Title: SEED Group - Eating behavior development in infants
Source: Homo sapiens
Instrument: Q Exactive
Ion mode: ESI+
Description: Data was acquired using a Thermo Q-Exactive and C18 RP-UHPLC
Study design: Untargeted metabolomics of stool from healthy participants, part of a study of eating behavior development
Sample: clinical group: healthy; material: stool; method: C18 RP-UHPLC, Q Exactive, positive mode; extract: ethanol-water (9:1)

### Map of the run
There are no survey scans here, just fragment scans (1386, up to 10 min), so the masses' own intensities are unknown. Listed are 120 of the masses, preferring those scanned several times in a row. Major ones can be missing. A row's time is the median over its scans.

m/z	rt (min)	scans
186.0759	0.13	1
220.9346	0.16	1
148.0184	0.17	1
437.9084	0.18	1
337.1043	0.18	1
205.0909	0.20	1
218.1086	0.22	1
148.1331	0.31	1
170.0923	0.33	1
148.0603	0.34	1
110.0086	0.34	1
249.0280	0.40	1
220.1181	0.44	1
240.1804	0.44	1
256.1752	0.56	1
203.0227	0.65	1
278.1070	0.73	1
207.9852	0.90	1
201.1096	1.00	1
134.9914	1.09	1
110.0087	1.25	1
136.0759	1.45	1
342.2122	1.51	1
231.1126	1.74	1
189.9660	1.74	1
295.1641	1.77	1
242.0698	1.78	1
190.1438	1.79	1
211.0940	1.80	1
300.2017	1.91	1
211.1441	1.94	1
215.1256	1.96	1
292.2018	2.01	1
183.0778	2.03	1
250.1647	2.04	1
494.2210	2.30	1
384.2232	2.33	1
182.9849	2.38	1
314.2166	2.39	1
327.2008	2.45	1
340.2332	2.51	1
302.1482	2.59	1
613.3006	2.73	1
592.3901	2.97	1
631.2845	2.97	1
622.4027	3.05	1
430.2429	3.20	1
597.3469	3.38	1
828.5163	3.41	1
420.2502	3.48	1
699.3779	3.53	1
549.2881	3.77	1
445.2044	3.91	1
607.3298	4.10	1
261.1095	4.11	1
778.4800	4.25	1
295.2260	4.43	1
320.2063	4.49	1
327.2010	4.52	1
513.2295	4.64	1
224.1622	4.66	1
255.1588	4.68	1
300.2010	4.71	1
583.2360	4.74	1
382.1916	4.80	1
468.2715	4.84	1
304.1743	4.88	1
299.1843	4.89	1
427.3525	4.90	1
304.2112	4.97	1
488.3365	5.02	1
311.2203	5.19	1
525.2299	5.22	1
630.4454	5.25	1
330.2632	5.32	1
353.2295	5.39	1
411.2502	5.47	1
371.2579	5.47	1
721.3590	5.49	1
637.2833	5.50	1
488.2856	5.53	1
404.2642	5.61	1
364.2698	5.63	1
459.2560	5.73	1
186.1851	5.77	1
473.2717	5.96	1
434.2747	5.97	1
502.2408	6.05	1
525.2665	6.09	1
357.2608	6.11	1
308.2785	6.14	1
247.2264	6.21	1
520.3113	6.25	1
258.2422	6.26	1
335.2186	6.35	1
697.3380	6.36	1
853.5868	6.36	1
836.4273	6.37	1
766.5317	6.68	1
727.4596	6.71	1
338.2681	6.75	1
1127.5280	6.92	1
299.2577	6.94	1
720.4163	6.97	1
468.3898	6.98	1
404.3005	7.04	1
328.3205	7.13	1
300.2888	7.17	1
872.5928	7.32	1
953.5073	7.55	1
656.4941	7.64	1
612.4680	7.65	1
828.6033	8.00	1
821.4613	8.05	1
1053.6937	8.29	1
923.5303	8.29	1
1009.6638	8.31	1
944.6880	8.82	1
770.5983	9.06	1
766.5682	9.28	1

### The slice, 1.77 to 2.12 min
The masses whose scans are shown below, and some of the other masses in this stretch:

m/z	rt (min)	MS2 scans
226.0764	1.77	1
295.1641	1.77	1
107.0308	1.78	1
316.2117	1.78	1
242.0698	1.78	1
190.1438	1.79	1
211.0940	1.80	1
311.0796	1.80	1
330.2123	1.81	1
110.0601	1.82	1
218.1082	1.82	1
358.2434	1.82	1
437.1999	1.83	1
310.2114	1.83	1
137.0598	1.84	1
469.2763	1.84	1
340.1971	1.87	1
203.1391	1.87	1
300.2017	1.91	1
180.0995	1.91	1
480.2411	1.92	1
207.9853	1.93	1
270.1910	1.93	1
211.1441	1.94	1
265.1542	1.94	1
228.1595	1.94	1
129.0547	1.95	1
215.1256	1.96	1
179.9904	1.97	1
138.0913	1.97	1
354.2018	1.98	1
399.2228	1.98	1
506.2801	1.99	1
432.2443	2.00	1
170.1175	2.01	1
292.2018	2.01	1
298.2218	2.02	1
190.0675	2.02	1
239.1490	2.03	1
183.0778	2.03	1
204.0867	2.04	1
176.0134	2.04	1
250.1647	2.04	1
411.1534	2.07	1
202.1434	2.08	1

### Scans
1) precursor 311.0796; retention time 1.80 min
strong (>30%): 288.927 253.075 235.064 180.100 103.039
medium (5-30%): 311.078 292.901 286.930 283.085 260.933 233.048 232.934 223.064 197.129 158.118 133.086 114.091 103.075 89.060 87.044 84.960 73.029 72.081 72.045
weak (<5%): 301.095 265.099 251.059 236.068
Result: Losses from the precursor: CO to 283.085. Low-mass fragments fit 103.075 C5H11O2+, 103.039 C4H7O3+, 89.060 C4H9O2+, 87.044 C4H7O2+, 73.029 C3H5O2+, 72.081 C4H10N+, 72.045 C3H6NO+. Possible markers: 89.060 (polyethylene glycol unit). No formula scored well. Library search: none.

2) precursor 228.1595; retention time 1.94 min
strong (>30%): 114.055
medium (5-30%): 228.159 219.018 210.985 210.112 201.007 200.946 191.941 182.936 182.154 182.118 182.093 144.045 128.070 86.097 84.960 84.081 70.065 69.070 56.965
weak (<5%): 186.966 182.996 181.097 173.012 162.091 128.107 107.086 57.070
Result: Likely formula C12H21NO3 ([M+H]+, ion C12H22NO3+). (p = 0.86).
Peak assignments: 228.159 precursor | 182.154 C11H20NO+ loss of CH2O2 | 182.118 C10H16NO2+ loss of C2H6O | 162.091 C10H12NO+ | 128.107 C7H14NO+ | 128.070 C6H10NO2+ | 114.055 C5H8NO2+ | 107.086 C8H11+ | 86.097 C5H12N+ | 84.081 C5H10N+ | 70.065 C4H8N+ | 69.070 C5H9+ | 57.070 C4H9+

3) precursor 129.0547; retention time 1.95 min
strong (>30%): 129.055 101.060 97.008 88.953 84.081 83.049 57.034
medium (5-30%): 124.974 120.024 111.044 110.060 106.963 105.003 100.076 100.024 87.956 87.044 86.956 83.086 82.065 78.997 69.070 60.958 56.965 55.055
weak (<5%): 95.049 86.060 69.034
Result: Losses from the precursor: H2O to 111.044, CO to 101.060, CH2O2 to 83.049, C2H2O3 to 55.055. Low-mass fragments fit 111.044 C6H7O2+, 101.060 C5H9O2+, 87.044 C4H7O2+, 83.049 C5H7O+, 69.070 C5H9+, 69.034 C4H5O+, 57.034 C3H5O+, 55.055 C4H7+. No formula scored well. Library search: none.

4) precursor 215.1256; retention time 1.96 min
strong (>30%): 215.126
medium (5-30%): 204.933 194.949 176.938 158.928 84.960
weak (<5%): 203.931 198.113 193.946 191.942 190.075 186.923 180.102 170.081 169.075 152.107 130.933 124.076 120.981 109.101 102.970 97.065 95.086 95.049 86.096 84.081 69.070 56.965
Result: Likely inorganic or metal-containing ion. A better scan would help confirm this. (p = 0.78)

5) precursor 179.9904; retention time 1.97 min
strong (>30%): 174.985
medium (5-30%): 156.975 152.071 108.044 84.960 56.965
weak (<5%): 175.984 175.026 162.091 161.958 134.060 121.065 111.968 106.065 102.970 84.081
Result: No formula scored well. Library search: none.

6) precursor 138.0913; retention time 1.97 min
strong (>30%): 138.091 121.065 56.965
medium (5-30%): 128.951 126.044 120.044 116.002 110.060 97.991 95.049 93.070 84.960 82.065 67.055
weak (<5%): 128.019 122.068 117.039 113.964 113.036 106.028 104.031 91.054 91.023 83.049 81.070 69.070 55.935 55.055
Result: The ion is C8H12NO+. Much of the strong signal is not assigned to this ion.

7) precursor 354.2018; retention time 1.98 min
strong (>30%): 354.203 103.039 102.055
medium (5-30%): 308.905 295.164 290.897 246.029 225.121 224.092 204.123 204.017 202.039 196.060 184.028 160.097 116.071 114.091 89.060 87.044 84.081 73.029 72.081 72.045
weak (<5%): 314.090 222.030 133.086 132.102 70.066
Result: Tentative composition C17H28N3O5+. A better scan would help confirm this. (p = 0.72).
Peak assignments: 354.203 precursor | 295.164 C15H23N2O4+ loss of C2H5NO | 224.092 C11H14NO4+ | 204.123 C9H18NO4+ | 196.060 C9H10NO4+ | 160.097 C7H14NO3+ | 132.102 C6H14NO2+ | 116.071 C5H10NO2+ | 114.091 C6H12NO+ | 103.039 C4H7O3+ | 102.055 C4H8NO2+ | 87.044 C4H7O2+ | 84.081 C5H10N+ | 73.029 C3H5O2+ | 72.081 C4H10N+ | 72.045 C3H6NO+ | 70.066 C4H8N+

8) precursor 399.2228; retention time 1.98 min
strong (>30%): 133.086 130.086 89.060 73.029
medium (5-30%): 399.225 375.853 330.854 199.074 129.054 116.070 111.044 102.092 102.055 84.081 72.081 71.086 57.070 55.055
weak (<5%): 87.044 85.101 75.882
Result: Low-mass fragments fit 116.070 C5H10NO2+, 111.044 C6H7O2+, 102.092 C5H12NO+, 102.055 C4H8NO2+, 89.060 C4H9O2+, 84.081 C5H10N+, 73.029 C3H5O2+, 72.081 C4H10N+, 71.086 C5H11+, 57.070 C4H9+, 55.055 C4H7+. Possible markers: 89.060 (polyethylene glycol unit), 84.081 (lysine or pipecolate immonium). Tentative formulas, best first: C18H31N4O6+, score 0.09. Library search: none.

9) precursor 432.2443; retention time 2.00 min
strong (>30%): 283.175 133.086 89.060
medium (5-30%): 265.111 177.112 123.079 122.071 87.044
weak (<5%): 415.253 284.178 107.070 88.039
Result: Tentative composition C17H38NO11+. (p = 0.61).
Peak assignments: 283.175 C12H27O7+ | 177.112 C8H17O4+ | 89.060 C4H9O2+ | 87.044 C4H7O2+
Ranked candidates for C17H34O11 [M+NH4]+: OCCOCCOCCOCCOCCOCCOC1OCC(O)C(O)C1O (in silico) (0.09) | O=C(O)OCCOCCOCCOCCOCCOCCOCCOCCO (0.08) | OCCOCCOCCOCCOCCOCCOC1OC(CO)C(O)C1O (in silico) (0.04) | other (0.79)

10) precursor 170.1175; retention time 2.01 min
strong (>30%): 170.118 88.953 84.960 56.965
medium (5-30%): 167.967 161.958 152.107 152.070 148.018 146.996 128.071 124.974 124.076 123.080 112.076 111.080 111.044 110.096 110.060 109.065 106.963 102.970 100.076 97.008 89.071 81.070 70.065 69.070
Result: Tentative composition C9H16NO2+.

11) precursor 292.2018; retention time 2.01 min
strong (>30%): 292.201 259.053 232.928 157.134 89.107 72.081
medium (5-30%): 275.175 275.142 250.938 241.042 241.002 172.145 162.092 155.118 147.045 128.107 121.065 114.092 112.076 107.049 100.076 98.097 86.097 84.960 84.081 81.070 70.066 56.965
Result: Tentative composition C16H26N3O2+. (p = 0.57).
Peak assignments: 292.201 precursor | 275.175 C16H23N2O2+ loss of NH3 | 172.145 C8H18N3O+ | 162.092 C10H12NO+ | 157.134 C8H17N2O+ | 155.118 C8H15N2O+ | 147.045 C9H7O2+ | 128.107 C7H14NO+ | 121.065 C8H9O+ | 114.092 C6H12NO+ | 112.076 C6H10NO+ | 107.049 C7H7O+ | 100.076 C5H10NO+ | 98.097 C6H12N+ | 89.107 C4H13N2+ | 86.097 C5H12N+ | 84.081 C5H10N+ | 81.070 C6H9+ | 72.081 C4H10N+ | 70.066 C4H8N+

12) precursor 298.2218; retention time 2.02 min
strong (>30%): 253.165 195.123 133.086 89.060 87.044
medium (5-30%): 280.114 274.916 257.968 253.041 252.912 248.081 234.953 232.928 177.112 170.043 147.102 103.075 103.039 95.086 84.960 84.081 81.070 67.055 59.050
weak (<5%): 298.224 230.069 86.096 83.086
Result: Losses from the precursor: C2H7N to 253.165. Low-mass fragments fit 95.086 C7H11+, 89.060 C4H9O2+, 87.044 C4H7O2+, 84.081 C5H10N+, 81.070 C6H9+, 67.055 C5H7+, 59.050 C3H7O+. Possible markers: 89.060 (polyethylene glycol unit). No formula scored well. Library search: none.

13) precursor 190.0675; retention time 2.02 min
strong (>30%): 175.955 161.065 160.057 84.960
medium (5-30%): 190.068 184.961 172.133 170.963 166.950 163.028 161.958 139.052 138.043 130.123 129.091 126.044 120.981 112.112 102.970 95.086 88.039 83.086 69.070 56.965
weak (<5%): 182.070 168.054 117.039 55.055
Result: Losses from the precursor: CH2O to 160.057. Low-mass fragments fit 129.091 C7H13O2+. No formula scored well. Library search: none.

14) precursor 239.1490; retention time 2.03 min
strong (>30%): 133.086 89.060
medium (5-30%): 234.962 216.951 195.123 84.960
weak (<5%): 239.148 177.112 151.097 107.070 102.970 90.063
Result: Likely pentaethylene glycol, OCCOCCOCCOCCOCCO (C10H22O6, [M+H]+). (p = 0.87).
Peak assignments: 239.148 precursor | 195.123 C8H19O5+ loss of C2H4O | 89.060 C4H9O2+ from *CCOCCO
Ranked candidates for C10H22O6 [M+H]+: pentaethylene glycol, OCCOCCOCCOCCOCCO (0.87) | other (0.13)

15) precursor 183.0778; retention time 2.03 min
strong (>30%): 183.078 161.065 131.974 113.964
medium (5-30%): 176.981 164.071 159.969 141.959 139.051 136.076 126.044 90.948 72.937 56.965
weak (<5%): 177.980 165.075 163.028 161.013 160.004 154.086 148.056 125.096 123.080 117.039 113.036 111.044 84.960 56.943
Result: Tentative composition C6H16O4P+. The call may need more than this one scan. Much of the strong signal is not assigned to this ion.

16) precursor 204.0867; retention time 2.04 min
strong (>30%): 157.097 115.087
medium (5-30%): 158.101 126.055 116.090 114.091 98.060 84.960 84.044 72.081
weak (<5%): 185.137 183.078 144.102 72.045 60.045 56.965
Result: Tentative composition C8H14NO5+. Much of the strong signal is not assigned to this ion.

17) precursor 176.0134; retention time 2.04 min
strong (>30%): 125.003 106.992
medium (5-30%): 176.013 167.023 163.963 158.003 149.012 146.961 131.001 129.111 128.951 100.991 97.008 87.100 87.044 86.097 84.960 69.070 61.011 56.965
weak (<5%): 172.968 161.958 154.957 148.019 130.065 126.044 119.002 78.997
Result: Reads as calcium adduct ion (CaC6H6N3O+). (p = 0.83)

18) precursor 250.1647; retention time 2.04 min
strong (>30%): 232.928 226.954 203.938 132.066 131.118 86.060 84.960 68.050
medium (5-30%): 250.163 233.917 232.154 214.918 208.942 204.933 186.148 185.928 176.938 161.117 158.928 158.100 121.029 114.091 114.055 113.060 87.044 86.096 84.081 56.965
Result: Tentative composition C11H24NO5+.

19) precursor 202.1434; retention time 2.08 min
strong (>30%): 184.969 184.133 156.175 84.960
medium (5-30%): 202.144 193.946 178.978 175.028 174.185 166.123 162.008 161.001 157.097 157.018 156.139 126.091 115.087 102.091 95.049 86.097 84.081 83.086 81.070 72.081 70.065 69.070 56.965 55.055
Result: Tentative composition C10H20NO3+. (p = 0.88).
Peak assignments: 202.144 precursor | 184.133 C10H18NO2+ loss of H2O | 166.123 C10H16NO+ loss of 2 H2O | 156.139 C9H18NO+ loss of CH2O2 | 126.091 C7H12NO+ loss of C3H8O2 | 102.091 C5H12NO+ | 95.049 C6H7O+ | 86.097 C5H12N+ | 84.081 C5H10N+ | 83.086 C6H11+ | 81.070 C6H9+ | 72.081 C4H10N+ | 70.065 C4H8N+ | 69.070 C5H9+ | 55.055 C4H7+

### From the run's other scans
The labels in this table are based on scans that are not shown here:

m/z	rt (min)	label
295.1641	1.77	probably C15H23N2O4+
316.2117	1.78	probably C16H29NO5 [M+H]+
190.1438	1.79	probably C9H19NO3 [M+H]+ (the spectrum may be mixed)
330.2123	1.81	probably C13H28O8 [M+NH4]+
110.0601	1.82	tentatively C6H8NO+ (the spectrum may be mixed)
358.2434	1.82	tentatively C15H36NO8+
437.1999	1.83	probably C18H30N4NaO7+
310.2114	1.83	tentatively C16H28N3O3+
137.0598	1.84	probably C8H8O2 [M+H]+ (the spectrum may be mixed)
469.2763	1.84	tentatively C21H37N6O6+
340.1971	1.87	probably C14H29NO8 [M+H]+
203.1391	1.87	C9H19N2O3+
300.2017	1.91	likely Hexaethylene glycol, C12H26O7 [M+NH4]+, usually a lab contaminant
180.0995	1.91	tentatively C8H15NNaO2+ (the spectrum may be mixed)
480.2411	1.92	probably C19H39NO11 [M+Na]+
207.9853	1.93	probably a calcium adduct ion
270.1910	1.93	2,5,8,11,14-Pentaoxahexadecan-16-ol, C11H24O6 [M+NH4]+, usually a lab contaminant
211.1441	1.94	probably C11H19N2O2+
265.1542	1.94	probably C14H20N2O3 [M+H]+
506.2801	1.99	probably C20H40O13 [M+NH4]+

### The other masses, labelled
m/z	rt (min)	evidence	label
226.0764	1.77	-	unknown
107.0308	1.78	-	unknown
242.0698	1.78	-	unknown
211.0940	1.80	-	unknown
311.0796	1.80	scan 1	unknown
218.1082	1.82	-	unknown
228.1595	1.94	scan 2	probably C12H21NO3 [M+H]+
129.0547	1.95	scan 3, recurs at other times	unknown (perhaps background, or a peak's tail)
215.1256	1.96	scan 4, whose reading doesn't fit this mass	unknown
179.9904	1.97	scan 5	unknown
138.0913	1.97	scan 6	probably C8H12NO+ (the spectrum may be mixed)
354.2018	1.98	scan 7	tentatively C17H28N3O5+
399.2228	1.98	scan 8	unknown
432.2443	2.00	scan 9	tentatively C17H38NO11+
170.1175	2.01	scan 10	tentatively C9H16NO2+
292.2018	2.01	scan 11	tentatively C16H26N3O2+
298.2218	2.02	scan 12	unknown
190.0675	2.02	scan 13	unknown
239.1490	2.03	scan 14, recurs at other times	likely pentaethylene glycol, C10H22O6 [M+H]+, usually a lab contaminant (perhaps background, or a peak's tail)
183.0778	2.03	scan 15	tentatively C6H16O4P+ (the spectrum may be mixed)
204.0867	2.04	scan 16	tentatively C8H14NO5+ (the spectrum may be mixed)
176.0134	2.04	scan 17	probably a calcium adduct ion
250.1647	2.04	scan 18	tentatively C11H24NO5+
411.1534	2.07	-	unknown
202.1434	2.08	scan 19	tentatively C10H20NO3+